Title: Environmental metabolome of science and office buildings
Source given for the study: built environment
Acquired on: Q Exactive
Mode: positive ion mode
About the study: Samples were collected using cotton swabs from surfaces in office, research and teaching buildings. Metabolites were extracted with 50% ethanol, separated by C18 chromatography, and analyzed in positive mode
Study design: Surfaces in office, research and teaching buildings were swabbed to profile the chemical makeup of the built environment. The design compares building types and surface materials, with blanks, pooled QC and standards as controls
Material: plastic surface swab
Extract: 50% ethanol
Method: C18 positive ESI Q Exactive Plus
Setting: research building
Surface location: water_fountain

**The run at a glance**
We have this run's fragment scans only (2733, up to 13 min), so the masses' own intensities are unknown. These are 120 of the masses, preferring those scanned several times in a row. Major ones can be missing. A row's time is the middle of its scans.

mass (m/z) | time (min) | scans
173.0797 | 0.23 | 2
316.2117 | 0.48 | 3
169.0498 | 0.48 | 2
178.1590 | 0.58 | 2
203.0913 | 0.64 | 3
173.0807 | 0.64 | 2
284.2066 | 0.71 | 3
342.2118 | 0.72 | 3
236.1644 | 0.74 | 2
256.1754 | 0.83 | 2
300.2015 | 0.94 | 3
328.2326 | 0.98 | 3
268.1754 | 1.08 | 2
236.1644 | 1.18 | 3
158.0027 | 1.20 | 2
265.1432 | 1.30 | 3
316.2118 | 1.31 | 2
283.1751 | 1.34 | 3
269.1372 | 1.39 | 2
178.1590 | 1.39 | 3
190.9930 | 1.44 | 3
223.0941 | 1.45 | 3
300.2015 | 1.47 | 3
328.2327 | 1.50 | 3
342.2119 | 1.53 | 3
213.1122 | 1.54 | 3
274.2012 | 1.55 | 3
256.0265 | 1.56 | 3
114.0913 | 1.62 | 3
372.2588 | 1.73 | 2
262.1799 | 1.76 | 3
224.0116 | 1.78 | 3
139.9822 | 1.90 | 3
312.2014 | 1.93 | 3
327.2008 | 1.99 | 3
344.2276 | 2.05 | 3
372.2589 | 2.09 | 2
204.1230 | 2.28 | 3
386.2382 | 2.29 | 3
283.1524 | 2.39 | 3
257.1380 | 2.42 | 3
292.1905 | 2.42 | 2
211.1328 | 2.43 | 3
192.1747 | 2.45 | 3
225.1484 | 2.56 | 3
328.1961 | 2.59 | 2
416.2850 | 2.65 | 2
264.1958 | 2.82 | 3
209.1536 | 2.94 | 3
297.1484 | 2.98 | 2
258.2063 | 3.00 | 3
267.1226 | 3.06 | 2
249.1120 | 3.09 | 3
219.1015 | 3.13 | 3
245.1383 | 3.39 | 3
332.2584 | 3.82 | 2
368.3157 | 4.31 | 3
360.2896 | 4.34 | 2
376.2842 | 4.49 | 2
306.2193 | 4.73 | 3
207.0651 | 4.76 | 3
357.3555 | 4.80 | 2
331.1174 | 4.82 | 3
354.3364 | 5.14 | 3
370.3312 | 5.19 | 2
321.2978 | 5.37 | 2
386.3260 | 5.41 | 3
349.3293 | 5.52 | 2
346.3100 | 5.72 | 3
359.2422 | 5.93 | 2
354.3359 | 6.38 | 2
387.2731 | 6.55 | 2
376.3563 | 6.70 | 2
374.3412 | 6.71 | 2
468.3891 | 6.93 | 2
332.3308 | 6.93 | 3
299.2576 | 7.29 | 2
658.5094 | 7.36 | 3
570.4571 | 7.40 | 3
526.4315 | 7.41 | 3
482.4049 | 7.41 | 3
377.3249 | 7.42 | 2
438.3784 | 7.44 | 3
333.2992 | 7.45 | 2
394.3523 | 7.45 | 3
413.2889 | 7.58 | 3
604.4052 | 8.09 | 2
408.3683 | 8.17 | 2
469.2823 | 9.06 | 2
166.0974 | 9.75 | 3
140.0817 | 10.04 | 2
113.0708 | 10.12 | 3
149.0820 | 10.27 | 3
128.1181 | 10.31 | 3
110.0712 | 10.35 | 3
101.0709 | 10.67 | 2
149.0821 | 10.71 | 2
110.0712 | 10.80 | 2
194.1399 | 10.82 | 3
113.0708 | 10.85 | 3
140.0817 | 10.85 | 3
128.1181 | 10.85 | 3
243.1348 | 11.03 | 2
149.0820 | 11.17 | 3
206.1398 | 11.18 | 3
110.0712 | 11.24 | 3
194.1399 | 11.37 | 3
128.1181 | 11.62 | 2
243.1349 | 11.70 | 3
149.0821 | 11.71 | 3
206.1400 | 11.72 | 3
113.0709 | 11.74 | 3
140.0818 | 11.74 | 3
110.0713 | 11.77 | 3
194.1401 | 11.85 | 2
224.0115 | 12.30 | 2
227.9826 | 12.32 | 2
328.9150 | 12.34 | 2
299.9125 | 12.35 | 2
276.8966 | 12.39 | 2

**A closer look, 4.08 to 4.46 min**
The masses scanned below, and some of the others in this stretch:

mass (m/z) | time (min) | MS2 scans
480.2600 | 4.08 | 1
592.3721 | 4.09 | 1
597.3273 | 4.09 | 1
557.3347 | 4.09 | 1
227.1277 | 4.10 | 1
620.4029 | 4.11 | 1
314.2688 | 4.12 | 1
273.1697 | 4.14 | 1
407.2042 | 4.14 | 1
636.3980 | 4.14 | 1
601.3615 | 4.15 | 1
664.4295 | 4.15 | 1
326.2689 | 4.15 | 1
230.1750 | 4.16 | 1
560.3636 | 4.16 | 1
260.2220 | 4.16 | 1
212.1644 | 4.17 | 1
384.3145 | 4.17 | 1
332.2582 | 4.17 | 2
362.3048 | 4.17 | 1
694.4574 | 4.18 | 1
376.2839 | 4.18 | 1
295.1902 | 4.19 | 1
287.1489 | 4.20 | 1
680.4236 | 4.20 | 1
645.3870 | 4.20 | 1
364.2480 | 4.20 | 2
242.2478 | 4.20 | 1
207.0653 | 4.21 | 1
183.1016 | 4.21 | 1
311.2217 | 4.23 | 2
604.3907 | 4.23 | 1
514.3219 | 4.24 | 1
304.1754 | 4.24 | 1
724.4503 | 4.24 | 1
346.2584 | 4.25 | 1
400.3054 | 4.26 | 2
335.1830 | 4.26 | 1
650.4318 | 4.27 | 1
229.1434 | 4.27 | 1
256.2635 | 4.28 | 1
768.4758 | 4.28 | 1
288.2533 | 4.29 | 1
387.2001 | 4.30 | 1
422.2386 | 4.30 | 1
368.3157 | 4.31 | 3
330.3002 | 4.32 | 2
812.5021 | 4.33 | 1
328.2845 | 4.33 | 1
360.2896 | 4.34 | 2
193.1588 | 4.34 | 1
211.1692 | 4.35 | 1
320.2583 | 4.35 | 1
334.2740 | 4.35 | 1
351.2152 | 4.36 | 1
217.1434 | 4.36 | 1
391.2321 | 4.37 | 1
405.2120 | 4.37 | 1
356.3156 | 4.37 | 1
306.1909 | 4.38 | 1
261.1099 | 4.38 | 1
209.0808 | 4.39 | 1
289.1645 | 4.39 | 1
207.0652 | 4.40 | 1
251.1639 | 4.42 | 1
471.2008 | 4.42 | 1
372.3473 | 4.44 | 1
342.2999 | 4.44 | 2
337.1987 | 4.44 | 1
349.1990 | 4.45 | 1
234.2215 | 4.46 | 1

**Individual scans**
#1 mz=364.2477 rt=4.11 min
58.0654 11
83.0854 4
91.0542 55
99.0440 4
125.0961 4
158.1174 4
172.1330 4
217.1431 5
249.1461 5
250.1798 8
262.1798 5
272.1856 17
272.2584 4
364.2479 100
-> Composition C21H34NO4+; not identified further.
Peak formulas, by exact mass:
- m/z 58.0654 C3H8N+
- m/z 83.0854 C6H11+
- m/z 91.0542 C7H7+
- m/z 99.0440 C5H7O2+
- m/z 125.0961 C8H13O+
- m/z 158.1174 C8H16NO2+
- m/z 172.1330 C9H18NO2+ (C12H16O2 lost)
- m/z 217.1431 C11H21O4+ (C10H13N lost)
- m/z 250.1798 C15H24NO2+ (C6H10O2 lost)
- m/z 262.1798 C16H24NO2+ (C5H10O2 lost)
- m/z 272.1856 C14H26NO4+ (C7H8 lost)
- m/z 364.2479 C21H34NO4+ precursor

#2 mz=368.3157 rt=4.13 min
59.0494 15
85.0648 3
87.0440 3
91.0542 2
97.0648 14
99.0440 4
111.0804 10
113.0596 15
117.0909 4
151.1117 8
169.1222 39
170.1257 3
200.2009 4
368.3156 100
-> Ion formula probably C22H42NO3+.
Peak formulas, by exact mass:
- m/z 59.0494 C3H7O+
- m/z 85.0648 C5H9O+
- m/z 87.0440 C4H7O2+
- m/z 91.0542 C7H7+
- m/z 97.0648 C6H9O+
- m/z 99.0440 C5H7O2+
- m/z 111.0804 C7H11O+
- m/z 113.0596 C6H9O2+
- m/z 117.0909 C6H13O2+
- m/z 151.1117 C10H15O+
- m/z 169.1222 C10H17O2+ (C12H25NO lost)
- m/z 200.2009 C12H26NO+ (C10H16O2 lost)
- m/z 368.3156 C22H42NO3+ precursor

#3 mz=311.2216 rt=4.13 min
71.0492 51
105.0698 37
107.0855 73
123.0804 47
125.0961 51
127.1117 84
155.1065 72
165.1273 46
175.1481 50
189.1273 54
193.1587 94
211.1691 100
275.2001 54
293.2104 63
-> Composition C18H31O4+; not identified further.
Peak formulas, by exact mass:
- m/z 71.0492 C4H7O+
- m/z 105.0698 C8H9+
- m/z 107.0855 C8H11+
- m/z 123.0804 C8H11O+ (C10H20O3 lost)
- m/z 125.0961 C8H13O+ (C10H18O3 lost)
- m/z 127.1117 C8H15O+ (C10H16O3 lost)
- m/z 155.1065 C9H15O2+ (C9H16O2 lost)
- m/z 165.1273 C11H17O+ (C7H14O3 lost)
- m/z 175.1481 C13H19+ (C5H12O4 lost)
- m/z 193.1587 C13H21O+ (C5H10O3 lost)
- m/z 211.1691 C13H23O2+ (C5H8O2 lost)
- m/z 275.2001 C18H27O2+ (2 H2O lost)
- m/z 293.2104 C18H29O3+ (H2O lost)

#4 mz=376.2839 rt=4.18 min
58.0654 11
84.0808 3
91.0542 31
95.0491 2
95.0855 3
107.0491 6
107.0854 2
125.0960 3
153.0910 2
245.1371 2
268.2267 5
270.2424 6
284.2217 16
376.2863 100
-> Composition C23H38NO3+; not identified further.
Peak formulas, by exact mass:
- m/z 58.0654 C3H8N+
- m/z 84.0808 C5H10N+
- m/z 91.0542 C7H7+
- m/z 95.0491 C6H7O+
- m/z 95.0855 C7H11+
- m/z 107.0491 C7H7O+
- m/z 107.0854 C8H11+
- m/z 125.0960 C8H13O+
- m/z 153.0910 C9H13O2+
- m/z 268.2267 C16H30NO2+ (C7H8O lost)
- m/z 270.2424 C16H32NO2+ (C7H6O lost)
- m/z 284.2217 C16H30NO3+ (C7H8 lost)
- m/z 376.2863 C23H38NO3+ precursor

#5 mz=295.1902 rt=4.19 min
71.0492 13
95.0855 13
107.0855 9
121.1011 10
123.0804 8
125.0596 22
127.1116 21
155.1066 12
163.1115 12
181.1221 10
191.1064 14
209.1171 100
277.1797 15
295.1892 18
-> Composition C17H27O4+; not identified further.
Peak formulas, by exact mass:
- m/z 71.0492 C4H7O+
- m/z 95.0855 C7H11+
- m/z 107.0855 C8H11+ (C9H16O4 lost)
- m/z 121.1011 C9H13+ (C8H14O4 lost)
- m/z 123.0804 C8H11O+ (C9H16O3 lost)
- m/z 125.0596 C7H9O2+ (C10H18O2 lost)
- m/z 127.1116 C8H15O+ (C9H12O3 lost)
- m/z 155.1066 C9H15O2+ (C8H12O2 lost)
- m/z 163.1115 C11H15O+ (C6H12O3 lost)
- m/z 181.1221 C11H17O2+ (C6H10O2 lost)
- m/z 191.1064 C12H15O2+ (C5H12O2 lost)
- m/z 209.1171 C12H17O3+ (C5H10O lost)
- m/z 277.1797 C17H25O3+ (H2O lost)
- m/z 295.1892 C17H27O4+ precursor

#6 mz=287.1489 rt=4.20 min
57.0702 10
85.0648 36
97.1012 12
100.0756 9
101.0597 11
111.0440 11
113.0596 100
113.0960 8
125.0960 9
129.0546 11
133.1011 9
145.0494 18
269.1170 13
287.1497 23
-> [M+H]+ of C14H22O6; best candidate, uncertain: C=C(C)C(=O)OCCOCCOCCOC(=O)C(=C)C.
Chance of each structure for C14H22O6 [M+H]+:
- C=C(C)C(=O)OCCOCCOCCOC(=O)C(=C)C, p=0.66
- not listed, p=0.34
Peak formulas, by exact mass:
- m/z 57.0702 C4H9+
- m/z 85.0648 C5H9O+
- m/z 97.1012 C7H13+ (C7H10O6 lost)
- m/z 101.0597 C5H9O2+ (C9H14O4 lost)
- m/z 111.0440 C6H7O2+ (C8H16O4 lost)
- m/z 113.0596 C6H9O2+ (C8H14O4 lost)
- m/z 113.0960 C7H13O+ (C7H10O5 lost)
- m/z 125.0960 C8H13O+ (C6H10O5 lost)
- m/z 129.0546 C6H9O3+ (C8H14O3 lost)
- m/z 133.1011 C10H13+ (C4H10O6 lost)
- m/z 145.0494 C6H9O4+ (C8H14O2 lost)
- m/z 287.1497 C14H23O6+ precursor

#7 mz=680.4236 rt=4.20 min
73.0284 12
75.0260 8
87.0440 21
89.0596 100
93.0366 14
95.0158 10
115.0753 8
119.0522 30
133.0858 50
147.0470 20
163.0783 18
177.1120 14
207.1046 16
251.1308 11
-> Small ions: 133.0858 C6H13O3+, 115.0753 C6H11O2+, 89.0596 C4H9O2+, 87.0440 C4H7O2+, 73.0284 C3H5O2+. No confident formula. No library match.

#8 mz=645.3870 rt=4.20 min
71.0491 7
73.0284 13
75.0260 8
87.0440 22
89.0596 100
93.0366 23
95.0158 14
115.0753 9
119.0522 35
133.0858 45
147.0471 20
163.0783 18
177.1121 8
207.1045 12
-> Small ions: 133.0858 C6H13O3+, 115.0753 C6H11O2+, 89.0596 C4H9O2+, 87.0440 C4H7O2+, 73.0284 C3H5O2+, 71.0491 C4H7O+. No confident formula. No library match.

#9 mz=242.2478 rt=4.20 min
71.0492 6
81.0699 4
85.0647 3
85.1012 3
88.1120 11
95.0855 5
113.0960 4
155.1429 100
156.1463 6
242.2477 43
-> Composition C15H32NO+; not identified further.
Peak formulas, by exact mass:
- m/z 71.0492 C4H7O+ (C11H25N lost)
- m/z 88.1120 C5H14N+ (C10H18O lost)
- m/z 95.0855 C7H11+
- m/z 155.1429 C10H19O+ (C5H13N lost)
- m/z 242.2477 C15H32NO+ precursor

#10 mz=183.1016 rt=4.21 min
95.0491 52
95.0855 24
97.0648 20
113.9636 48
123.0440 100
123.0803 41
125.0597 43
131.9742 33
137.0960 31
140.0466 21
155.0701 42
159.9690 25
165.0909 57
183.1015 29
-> Likely formula C10H14O3 ([M+H]+, ion C10H15O3+).
Peak formulas, by exact mass:
- m/z 95.0491 C6H7O+ (C4H8O2 lost)
- m/z 95.0855 C7H11+ (C3H4O3 lost)
- m/z 97.0648 C6H9O+ (C4H6O2 lost)
- m/z 123.0440 C7H7O2+ (C3H8O lost)
- m/z 123.0803 C8H11O+ (C2H4O2 lost)
- m/z 125.0597 C7H9O2+ (C3H6O lost)
- m/z 137.0960 C9H13O+ (CH2O2 lost)
- m/z 140.0466 C7H8O3+•
- m/z 155.0701 C8H11O3+ (C2H4 lost)
- m/z 165.0909 C10H13O2+ (H2O lost)
- m/z 183.1015 C10H15O3+ precursor

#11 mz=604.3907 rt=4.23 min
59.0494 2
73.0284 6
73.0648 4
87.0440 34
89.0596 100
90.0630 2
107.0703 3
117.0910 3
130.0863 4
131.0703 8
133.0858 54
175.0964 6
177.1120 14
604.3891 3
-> Likely formula C27H54O13 ([M+NH4]+, ion C27H58NO13+).
Chance of each structure for C27H54O13 [M+NH4]+:
- CC(C)(C)OC(=O)CCOCCOCCOCCOCCOCCOCCOCCOCCOCCOCCO, p=0.29
- C=CCOCCOCCOCCOCCOCCOCCOCCOCCOCCOCCOCCOCCO, p=0.14
- COC(=O)CCOCCOCCOCCOCCOCCOCCOCCOCCOCCOCCOC(C)C, p=0.08
- not listed, p=0.49
Peak formulas, by exact mass:
- m/z 73.0284 C3H5O2+
- m/z 87.0440 C4H7O2+
- m/z 89.0596 C4H9O2+
- m/z 131.0703 C6H11O3+
- m/z 133.0858 C6H13O3+
- m/z 175.0964 C8H15O4+
- m/z 177.1120 C8H17O4+
- m/z 604.3891 C27H58NO13+ precursor

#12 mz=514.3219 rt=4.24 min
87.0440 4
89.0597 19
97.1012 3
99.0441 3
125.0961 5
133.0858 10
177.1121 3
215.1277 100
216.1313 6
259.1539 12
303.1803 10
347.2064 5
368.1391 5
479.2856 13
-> Likely formula C23H44O11 ([M+NH4]+, ion C23H48NO11+).
Peak formulas, by exact mass:
- m/z 87.0440 C4H7O2+
- m/z 89.0597 C4H9O2+
- m/z 125.0961 C8H13O+
- m/z 133.0858 C6H13O3+
- m/z 215.1277 C11H19O4+
- m/z 259.1539 C13H23O5+
- m/z 479.2856 C23H43O10+ (H2O + NH3 lost)

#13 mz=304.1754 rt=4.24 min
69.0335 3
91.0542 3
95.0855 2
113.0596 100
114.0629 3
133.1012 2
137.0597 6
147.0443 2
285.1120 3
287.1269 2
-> [M+NH4]+ of C14H22O6; a weak lead is C=C(C)C(=O)OCCOCCOCCOC(=O)C(=C)C or something close to it. Likely class: Carboxylic acids and derivatives.
Chance of each structure for C14H22O6 [M+NH4]+:
- C=C(C)C(=O)OCCOCCOCCOC(=O)C(=C)C, p=0.41
- not listed, p=0.59
Peak formulas, by exact mass:
- m/z 113.0596 C6H9O2+ (C8H17NO4 lost)
- m/z 137.0597 C8H9O2+

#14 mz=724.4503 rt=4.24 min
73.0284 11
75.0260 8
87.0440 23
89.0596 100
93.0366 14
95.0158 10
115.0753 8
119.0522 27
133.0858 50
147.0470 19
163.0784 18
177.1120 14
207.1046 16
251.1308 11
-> Small ions: 133.0858 C6H13O3+, 115.0753 C6H11O2+, 89.0596 C4H9O2+, 87.0440 C4H7O2+, 73.0284 C3H5O2+. No confident formula. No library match.

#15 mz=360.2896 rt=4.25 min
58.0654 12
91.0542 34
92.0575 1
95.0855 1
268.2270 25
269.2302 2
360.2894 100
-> Composition C23H38NO2+; not identified further. Likely class: Benzene and substituted derivatives.
Peak formulas, by exact mass:
- m/z 58.0654 C3H8N+
- m/z 91.0542 C7H7+
- m/z 268.2270 C16H30NO2+ (C7H8 lost)
- m/z 360.2894 C23H38NO2+ precursor

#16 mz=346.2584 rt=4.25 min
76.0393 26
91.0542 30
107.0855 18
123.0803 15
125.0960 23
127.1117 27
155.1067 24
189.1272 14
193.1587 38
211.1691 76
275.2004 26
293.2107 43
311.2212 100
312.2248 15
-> Composition C18H36NO5+; not identified further.
Peak formulas, by exact mass:
- m/z 91.0542 C7H7+
- m/z 107.0855 C8H11+
- m/z 123.0803 C8H11O+
- m/z 125.0960 C8H13O+
- m/z 127.1117 C8H15O+
- m/z 155.1067 C9H15O2+ (C9H21NO3 lost)
- m/z 189.1272 C13H17O+
- m/z 211.1691 C13H23O2+ (C5H13NO3 lost)
- m/z 275.2004 C18H27O2+
- m/z 293.2107 C18H29O3+ (2 H2O + NH3 lost)
- m/z 311.2212 C18H31O4+ (H2O + NH3 lost)

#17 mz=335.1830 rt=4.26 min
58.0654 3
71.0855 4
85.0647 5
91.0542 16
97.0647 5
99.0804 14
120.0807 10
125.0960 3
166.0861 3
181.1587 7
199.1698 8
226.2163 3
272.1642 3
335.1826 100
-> Small ions: 125.0960 C8H13O+, 120.0807 C8H10N+, 99.0804 C6H11O+, 97.0647 C6H9O+, 91.0542 C7H7+, 85.0647 C5H9O+, 71.0855 C5H11+, 58.0654 C3H8N+. No confident formula. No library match.

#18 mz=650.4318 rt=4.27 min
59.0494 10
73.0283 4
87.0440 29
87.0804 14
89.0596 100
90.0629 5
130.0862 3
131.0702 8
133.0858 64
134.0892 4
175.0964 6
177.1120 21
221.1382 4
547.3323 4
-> Likely formula C29H60O14 ([M+NH4]+, ion C29H64NO14+). Likely class: Organooxygen compounds.
Peak formulas, by exact mass:
- m/z 59.0494 C3H7O+
- m/z 87.0440 C4H7O2+
- m/z 87.0804 C5H11O+
- m/z 89.0596 C4H9O2+
- m/z 131.0702 C6H11O3+
- m/z 133.0858 C6H13O3+
- m/z 175.0964 C8H15O4+
- m/z 177.1120 C8H17O4+
- m/z 221.1382 C10H21O5+

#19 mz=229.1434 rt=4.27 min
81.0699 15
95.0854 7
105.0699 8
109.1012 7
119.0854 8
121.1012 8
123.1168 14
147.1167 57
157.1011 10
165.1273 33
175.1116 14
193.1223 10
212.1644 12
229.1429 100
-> [M+H]+ of C12H20O4. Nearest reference: FA 12:2;O2; the fit is partial. The places of the oxygens and of any double bond are not determined. (fatty acid).
Peak formulas, by exact mass:
- m/z 81.0699 C6H9+ (C6H12O4 lost)
- m/z 95.0854 C7H11+ (C5H10O4 lost)
- m/z 105.0699 C8H9+
- m/z 109.1012 C8H13+ (C4H8O4 lost)
- m/z 119.0854 C9H11+
- m/z 121.1012 C9H13+ (C3H8O4 lost)
- m/z 123.1168 C9H15+ (C3H6O4 lost)
- m/z 147.1167 C11H15+
- m/z 157.1011 C12H13+
- m/z 165.1273 C11H17O+ (CH2O2 + H2O lost)
- m/z 175.1116 C12H15O+ (3 H2O lost)
- m/z 193.1223 C12H17O2+ (2 H2O lost)
- m/z 229.1429 C12H21O4+ precursor

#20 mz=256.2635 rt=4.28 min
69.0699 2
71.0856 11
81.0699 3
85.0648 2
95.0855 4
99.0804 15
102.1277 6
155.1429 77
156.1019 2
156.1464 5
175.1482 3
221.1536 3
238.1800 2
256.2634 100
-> Composition C16H34NO+; not identified further.
Peak formulas, by exact mass:
- m/z 71.0856 C5H11+ (C11H23NO lost)
- m/z 81.0699 C6H9+
- m/z 95.0855 C7H11+
- m/z 99.0804 C6H11O+ (C10H23N lost)
- m/z 102.1277 C6H16N+ (C10H18O lost)
- m/z 155.1429 C10H19O+ (C6H15N lost)
- m/z 256.2634 C16H34NO+ precursor

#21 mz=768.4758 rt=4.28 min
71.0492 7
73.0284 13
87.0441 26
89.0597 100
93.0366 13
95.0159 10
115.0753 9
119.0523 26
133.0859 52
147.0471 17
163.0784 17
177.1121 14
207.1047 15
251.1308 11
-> Small ions: 133.0859 C6H13O3+, 115.0753 C6H11O2+, 89.0597 C4H9O2+, 87.0441 C4H7O2+, 73.0284 C3H5O2+, 71.0492 C4H7O+. No confident formula. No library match.

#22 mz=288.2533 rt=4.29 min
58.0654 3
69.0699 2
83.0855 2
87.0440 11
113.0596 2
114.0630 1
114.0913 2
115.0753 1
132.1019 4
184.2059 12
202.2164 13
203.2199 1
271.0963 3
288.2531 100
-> Composition C16H34NO3+; not identified further.
Peak formulas, by exact mass:
- m/z 58.0654 C3H8N+
- m/z 69.0699 C5H9+
- m/z 83.0855 C6H11+
- m/z 87.0440 C4H7O2+
- m/z 113.0596 C6H9O2+
- m/z 114.0913 C6H12NO+ (C10H22O2 lost)
- m/z 115.0753 C6H11O2+ (C10H23NO lost)
- m/z 132.1019 C6H14NO2+ (C10H20O lost)
- m/z 184.2059 C12H26N+ (C4H8O3 lost)
- m/z 202.2164 C12H28NO+ (C4H6O2 lost)
- m/z 288.2531 C16H34NO3+ precursor

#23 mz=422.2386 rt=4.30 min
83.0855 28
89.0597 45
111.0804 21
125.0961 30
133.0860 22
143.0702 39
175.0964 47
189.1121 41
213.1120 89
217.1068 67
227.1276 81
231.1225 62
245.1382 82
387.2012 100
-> Ion formula probably C19H36NO9+.
Peak formulas, by exact mass:
- m/z 83.0855 C6H11+
- m/z 89.0597 C4H9O2+
- m/z 111.0804 C7H11O+
- m/z 125.0961 C8H13O+
- m/z 133.0860 C6H13O3+
- m/z 143.0702 C7H11O3+
- m/z 175.0964 C8H15O4+
- m/z 189.1121 C9H17O4+
- m/z 213.1120 C11H17O4+
- m/z 217.1068 C10H17O5+
- m/z 227.1276 C12H19O4+ (C7H17NO5 lost)
- m/z 231.1225 C11H19O5+ (C8H17NO4 lost)
- m/z 245.1382 C12H21O5+ (C7H15NO4 lost)
- m/z 387.2012 C19H31O8+ (H2O + NH3 lost)

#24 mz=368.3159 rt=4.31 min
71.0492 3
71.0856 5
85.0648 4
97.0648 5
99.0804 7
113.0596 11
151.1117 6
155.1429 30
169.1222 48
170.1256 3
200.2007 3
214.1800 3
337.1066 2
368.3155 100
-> Composition C22H42NO3+; not identified further.
Peak formulas, by exact mass:
- m/z 71.0492 C4H7O+
- m/z 71.0856 C5H11+
- m/z 85.0648 C5H9O+
- m/z 97.0648 C6H9O+
- m/z 99.0804 C6H11O+
- m/z 113.0596 C6H9O2+
- m/z 151.1117 C10H15O+
- m/z 155.1429 C10H19O+
- m/z 169.1222 C10H17O2+ (C12H25NO lost)
- m/z 200.2007 C12H26NO+ (C10H16O2 lost)
- m/z 214.1800 C12H24NO2+ (C10H18O lost)
- m/z 368.3155 C22H42NO3+ precursor

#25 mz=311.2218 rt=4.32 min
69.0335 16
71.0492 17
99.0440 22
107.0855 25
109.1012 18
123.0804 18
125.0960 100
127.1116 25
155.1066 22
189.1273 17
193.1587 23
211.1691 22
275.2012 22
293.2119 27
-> Composition C18H31O4+; not identified further.
Peak formulas, by exact mass:
- m/z 69.0335 C4H5O+
- m/z 71.0492 C4H7O+
- m/z 99.0440 C5H7O2+
- m/z 107.0855 C8H11+
- m/z 109.1012 C8H13+
- m/z 123.0804 C8H11O+ (C10H20O3 lost)
- m/z 125.0960 C8H13O+ (C10H18O3 lost)
- m/z 127.1116 C8H15O+ (C10H16O3 lost)
- m/z 155.1066 C9H15O2+ (C9H16O2 lost)
- m/z 193.1587 C13H21O+ (C5H10O3 lost)
- m/z 211.1691 C13H23O2+ (C5H8O2 lost)
- m/z 275.2012 C18H27O2+ (2 H2O lost)
- m/z 293.2119 C18H29O3+ (H2O lost)

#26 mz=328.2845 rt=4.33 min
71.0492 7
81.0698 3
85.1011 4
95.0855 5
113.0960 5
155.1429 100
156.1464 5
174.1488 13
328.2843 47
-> Composition C19H38NO3+; not identified further.
Peak formulas, by exact mass:
- m/z 71.0492 C4H7O+
- m/z 95.0855 C7H11+
- m/z 113.0960 C7H13O+
- m/z 155.1429 C10H19O+ (C9H19NO2 lost)
- m/z 174.1488 C9H20NO2+ (C10H18O lost)
- m/z 328.2843 C19H38NO3+ precursor

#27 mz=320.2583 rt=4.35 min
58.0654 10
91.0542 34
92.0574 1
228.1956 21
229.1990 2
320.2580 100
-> Likely formula C20H34NO2 ([M]+, ion C20H34NO2+). Likely class: Benzene and substituted derivatives.
Chance of each structure for C20H34NO2 [M]+:
- C[N+](C)(CCCCCCCCCCC(=O)O)Cc1ccccc1 (in silico), p=0.17
- not listed, p=0.83
Peak formulas, by exact mass:
- m/z 58.0654 C3H8N+
- m/z 91.0542 C7H7+
- m/z 228.1956 C13H26NO2+ (C7H8 lost)
- m/z 320.2580 C20H34NO2+ precursor

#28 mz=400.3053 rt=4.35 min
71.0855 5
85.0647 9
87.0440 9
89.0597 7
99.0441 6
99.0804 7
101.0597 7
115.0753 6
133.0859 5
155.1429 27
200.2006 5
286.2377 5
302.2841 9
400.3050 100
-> Ion formula probably C22H42NO5+.
Peak formulas, by exact mass:
- m/z 71.0855 C5H11+
- m/z 85.0647 C5H9O+
- m/z 87.0440 C4H7O2+
- m/z 99.0441 C5H7O2+
- m/z 99.0804 C6H11O+
- m/z 101.0597 C5H9O2+
- m/z 115.0753 C6H11O2+
- m/z 155.1429 C10H19O+
- m/z 200.2006 C12H26NO+
- m/z 286.2377 C16H32NO3+ (C6H10O2 lost)
- m/z 302.2841 C21H36N+
- m/z 400.3050 C22H42NO5+ precursor

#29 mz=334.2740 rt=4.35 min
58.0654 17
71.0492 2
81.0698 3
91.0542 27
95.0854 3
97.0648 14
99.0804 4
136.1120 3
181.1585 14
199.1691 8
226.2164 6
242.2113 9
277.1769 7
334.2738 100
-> Composition C21H36NO2+; not identified further. Likely class: Benzene and substituted derivatives.
Peak formulas, by exact mass:
- m/z 58.0654 C3H8N+
- m/z 71.0492 C4H7O+
- m/z 81.0698 C6H9+
- m/z 91.0542 C7H7+
- m/z 95.0854 C7H11+
- m/z 97.0648 C6H9O+
- m/z 99.0804 C6H11O+
- m/z 136.1120 C9H14N+ (C12H22O2 lost)
- m/z 181.1585 C12H21O+ (C9H15NO lost)
- m/z 199.1691 C12H23O2+ (C9H13N lost)
- m/z 226.2164 C14H28NO+ (C7H8O lost)
- m/z 242.2113 C14H28NO2+ (C7H8 lost)
- m/z 334.2738 C21H36NO2+ precursor

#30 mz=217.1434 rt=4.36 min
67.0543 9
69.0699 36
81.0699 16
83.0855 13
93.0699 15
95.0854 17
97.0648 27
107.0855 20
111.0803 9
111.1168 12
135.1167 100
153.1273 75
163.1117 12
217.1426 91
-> Composition C11H21O4+; not identified further.
Peak formulas, by exact mass:
- m/z 67.0543 C5H7+ (C6H14O4 lost)
- m/z 69.0699 C5H9+ (C6H12O4 lost)
- m/z 81.0699 C6H9+ (C5H12O4 lost)
- m/z 83.0855 C6H11+ (C5H10O4 lost)
- m/z 93.0699 C7H9+
- m/z 95.0854 C7H11+ (C4H10O4 lost)
- m/z 97.0648 C6H9O+ (C5H12O3 lost)
- m/z 107.0855 C8H11+
- m/z 111.0803 C7H11O+ (C4H10O3 lost)
- m/z 111.1168 C8H15+ (C3H6O4 lost)
- m/z 135.1167 C10H15+
- m/z 153.1273 C10H17O+ (CH2O2 + H2O lost)
- m/z 163.1117 C11H15O+ (3 H2O lost)
- m/z 217.1426 C11H21O4+ precursor

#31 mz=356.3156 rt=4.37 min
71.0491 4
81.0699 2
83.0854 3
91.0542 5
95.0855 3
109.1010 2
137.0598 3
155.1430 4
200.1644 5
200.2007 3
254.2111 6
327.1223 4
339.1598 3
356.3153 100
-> Ion formula probably C21H42NO3+.
Peak formulas, by exact mass:
- m/z 71.0491 C4H7O+
- m/z 81.0699 C6H9+
- m/z 83.0854 C6H11+
- m/z 91.0542 C7H7+
- m/z 95.0855 C7H11+
- m/z 109.1010 C8H13+
- m/z 137.0598 C8H9O2+
- m/z 155.1430 C10H19O+
- m/z 200.1644 C11H22NO2+ (C10H20O lost)
- m/z 200.2007 C12H26NO+ (C9H16O2 lost)
- m/z 254.2111 C15H28NO2+ (C6H14O lost)
- m/z 356.3153 C21H42NO3+ precursor

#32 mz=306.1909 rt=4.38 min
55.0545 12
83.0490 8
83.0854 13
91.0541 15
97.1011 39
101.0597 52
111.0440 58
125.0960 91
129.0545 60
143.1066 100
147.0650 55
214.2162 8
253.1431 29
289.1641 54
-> Composition C14H28NO6+; not identified further.
Peak formulas, by exact mass:
- m/z 55.0545 C4H7+
- m/z 83.0490 C5H7O+
- m/z 83.0854 C6H11+
- m/z 91.0541 C7H7+
- m/z 97.1011 C7H13+
- m/z 101.0597 C5H9O2+
- m/z 111.0440 C6H7O2+
- m/z 125.0960 C8H13O+ (C6H15NO5 lost)
- m/z 129.0545 C6H9O3+ (C8H19NO3 lost)
- m/z 143.1066 C8H15O2+ (C6H13NO4 lost)
- m/z 147.0650 C6H11O4+ (C8H17NO2 lost)
- m/z 253.1431 C14H21O4+ (2 H2O + NH3 lost)
- m/z 289.1641 C14H25O6+ (NH3 lost)

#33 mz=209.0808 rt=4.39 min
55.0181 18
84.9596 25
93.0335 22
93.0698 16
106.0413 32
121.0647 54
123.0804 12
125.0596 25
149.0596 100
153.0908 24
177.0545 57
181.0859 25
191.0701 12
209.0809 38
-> Composition C11H13O4+; not identified further.
Peak formulas, by exact mass:
- m/z 55.0181 C3H3O+ (C8H10O3 lost)
- m/z 93.0335 C6H5O+ (C5H8O3 lost)
- m/z 93.0698 C7H9+ (C4H4O4 lost)
- m/z 106.0413 C7H6O+•
- m/z 121.0647 C8H9O+ (C3H4O3 lost)
- m/z 123.0804 C8H11O+ (C3H2O3 lost)
- m/z 125.0596 C7H9O2+ (C4H4O2 lost)
- m/z 149.0596 C9H9O2+ (C2H4O2 lost)
- m/z 153.0908 C9H13O2+ (C2O2 lost)
- m/z 177.0545 C10H9O3+ (CH4O lost)
- m/z 181.0859 C10H13O3+ (CO lost)
- m/z 191.0701 C11H11O3+ (H2O lost)
- m/z 209.0809 C11H13O4+ precursor

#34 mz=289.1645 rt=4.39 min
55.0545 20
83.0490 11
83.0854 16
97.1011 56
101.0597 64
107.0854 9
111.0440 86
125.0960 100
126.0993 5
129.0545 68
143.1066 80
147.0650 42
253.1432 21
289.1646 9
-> Composition C14H25O6+; not identified further.
Peak formulas, by exact mass:
- m/z 55.0545 C4H7+
- m/z 83.0490 C5H7O+
- m/z 83.0854 C6H11+
- m/z 97.1011 C7H13+ (C7H12O6 lost)
- m/z 101.0597 C5H9O2+ (C9H16O4 lost)
- m/z 107.0854 C8H11+ (C6H14O6 lost)
- m/z 111.0440 C6H7O2+ (C8H18O4 lost)
- m/z 125.0960 C8H13O+ (C6H12O5 lost)
- m/z 129.0545 C6H9O3+ (C8H16O3 lost)
- m/z 143.1066 C8H15O2+ (C6H10O4 lost)
- m/z 147.0650 C6H11O4+ (C8H14O2 lost)
- m/z 253.1432 C14H21O4+ (2 H2O lost)
- m/z 289.1646 C14H25O6+ precursor

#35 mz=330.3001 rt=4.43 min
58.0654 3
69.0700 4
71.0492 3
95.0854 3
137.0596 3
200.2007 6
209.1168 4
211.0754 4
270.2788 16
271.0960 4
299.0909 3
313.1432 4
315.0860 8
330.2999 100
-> Composition C19H40NO3+; not identified further.
Peak formulas, by exact mass:
- m/z 58.0654 C3H8N+
- m/z 69.0700 C5H9+
- m/z 71.0492 C4H7O+
- m/z 95.0854 C7H11+
- m/z 200.2007 C12H26NO+ (C7H14O2 lost)
- m/z 270.2788 C17H36NO+ (C2H4O2 lost)
- m/z 330.2999 C19H40NO3+ precursor

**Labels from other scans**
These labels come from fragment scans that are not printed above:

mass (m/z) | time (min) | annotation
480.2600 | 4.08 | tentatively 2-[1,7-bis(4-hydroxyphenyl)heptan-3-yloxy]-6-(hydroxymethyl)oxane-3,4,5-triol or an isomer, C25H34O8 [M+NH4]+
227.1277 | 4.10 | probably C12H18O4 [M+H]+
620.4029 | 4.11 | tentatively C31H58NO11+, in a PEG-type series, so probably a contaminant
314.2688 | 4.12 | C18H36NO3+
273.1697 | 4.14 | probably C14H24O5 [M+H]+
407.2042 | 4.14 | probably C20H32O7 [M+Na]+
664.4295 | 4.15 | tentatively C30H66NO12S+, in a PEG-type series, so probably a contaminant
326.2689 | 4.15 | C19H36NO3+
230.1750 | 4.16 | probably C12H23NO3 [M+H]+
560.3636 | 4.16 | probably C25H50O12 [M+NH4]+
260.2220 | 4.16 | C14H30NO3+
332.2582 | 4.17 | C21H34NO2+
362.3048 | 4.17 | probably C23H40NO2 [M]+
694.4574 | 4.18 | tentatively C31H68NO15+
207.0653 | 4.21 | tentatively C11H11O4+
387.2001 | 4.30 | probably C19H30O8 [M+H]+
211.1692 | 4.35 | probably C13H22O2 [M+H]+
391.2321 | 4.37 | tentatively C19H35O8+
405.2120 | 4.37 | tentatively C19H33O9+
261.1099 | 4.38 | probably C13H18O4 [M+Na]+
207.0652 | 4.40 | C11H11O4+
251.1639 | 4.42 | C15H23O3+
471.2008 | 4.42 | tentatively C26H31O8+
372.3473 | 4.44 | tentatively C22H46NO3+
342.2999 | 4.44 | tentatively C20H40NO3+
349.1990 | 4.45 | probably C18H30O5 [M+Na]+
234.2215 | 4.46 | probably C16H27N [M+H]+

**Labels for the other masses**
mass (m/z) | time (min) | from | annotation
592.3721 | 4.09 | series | likely a PEG-type polymer or detergent, in a series with steps of C2H4O
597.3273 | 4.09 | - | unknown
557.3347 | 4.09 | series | likely a PEG-type polymer or detergent, in a series with steps of C2H4O
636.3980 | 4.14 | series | likely a PEG-type polymer or detergent, in a series with steps of C2H4O
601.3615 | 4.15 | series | likely a PEG-type polymer or detergent, in a series with steps of C2H4O
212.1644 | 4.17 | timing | probably [M+H-H2O]+ of the molecule that gives 230.1750 (C12H23NO3)
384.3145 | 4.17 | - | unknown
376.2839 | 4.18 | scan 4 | C23H38NO3+
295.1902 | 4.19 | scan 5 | C17H27O4+
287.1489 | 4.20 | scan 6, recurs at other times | tentatively C=C(C)C(=O)OCCOCCOCCOC(=O)C(=C)C, C14H22O6 [M+H]+, usually a lab contaminant (perhaps background, or a peak's tail)
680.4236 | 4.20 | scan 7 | unknown
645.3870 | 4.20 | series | likely a PEG-type polymer or detergent, in a series with steps of C2H4O
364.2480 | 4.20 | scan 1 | C21H34NO4+
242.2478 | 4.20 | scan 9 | C15H32NO+
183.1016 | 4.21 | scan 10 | probably C10H14O3 [M+H]+
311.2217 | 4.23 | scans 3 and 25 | C18H31O4+
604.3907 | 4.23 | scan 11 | probably C27H54O13 [M+NH4]+
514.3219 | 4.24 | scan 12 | probably C23H44O11 [M+NH4]+
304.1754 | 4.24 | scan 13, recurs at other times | tentatively C=C(C)C(=O)OCCOCCOCCOC(=O)C(=C)C or an isomer, C14H22O6 [M+NH4]+, usually a lab contaminant (perhaps background, or a peak's tail)
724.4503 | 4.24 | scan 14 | unknown
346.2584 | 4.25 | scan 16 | C18H36NO5+
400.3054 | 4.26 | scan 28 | tentatively C22H42NO5+
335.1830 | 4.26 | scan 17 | unknown
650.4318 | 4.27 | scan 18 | probably C29H60O14 [M+NH4]+
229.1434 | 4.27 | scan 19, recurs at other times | tentatively FA 12:2;O2 or an isomer, C12H20O4 [M+H]+ (perhaps background, or a peak's tail)
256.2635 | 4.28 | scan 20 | C16H34NO+
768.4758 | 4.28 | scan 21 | unknown
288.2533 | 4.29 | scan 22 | C16H34NO3+
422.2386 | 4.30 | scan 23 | tentatively C19H36NO9+
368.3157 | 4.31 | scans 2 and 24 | tentatively C22H42NO3+
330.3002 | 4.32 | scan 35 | C19H40NO3+
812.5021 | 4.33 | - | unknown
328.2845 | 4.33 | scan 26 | C19H38NO3+
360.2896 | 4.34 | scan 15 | C23H38NO2+
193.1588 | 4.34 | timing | probably [M+H-H2O]+ of the molecule that gives 211.1692 (C13H22O2)
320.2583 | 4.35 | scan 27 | probably C20H34NO2 [M]+
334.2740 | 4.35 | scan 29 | C21H36NO2+
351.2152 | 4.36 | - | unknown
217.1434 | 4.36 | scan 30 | C11H21O4+
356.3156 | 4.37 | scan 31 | tentatively C21H42NO3+
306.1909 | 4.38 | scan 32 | C14H28NO6+
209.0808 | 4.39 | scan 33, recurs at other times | C11H13O4+ (perhaps background, or a peak's tail)
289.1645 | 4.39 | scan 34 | C14H25O6+
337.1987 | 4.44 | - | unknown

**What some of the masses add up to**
- At 4.16 min, 2 masses probably come from one molecule, C12H23NO3: 230.1750 [M+H]+ and 212.1644 [M+H-H2O]+.
- At 4.35 min, 2 masses probably come from one molecule, C13H22O2: 211.1692 [M+H]+ and 193.1588 [M+H-H2O]+.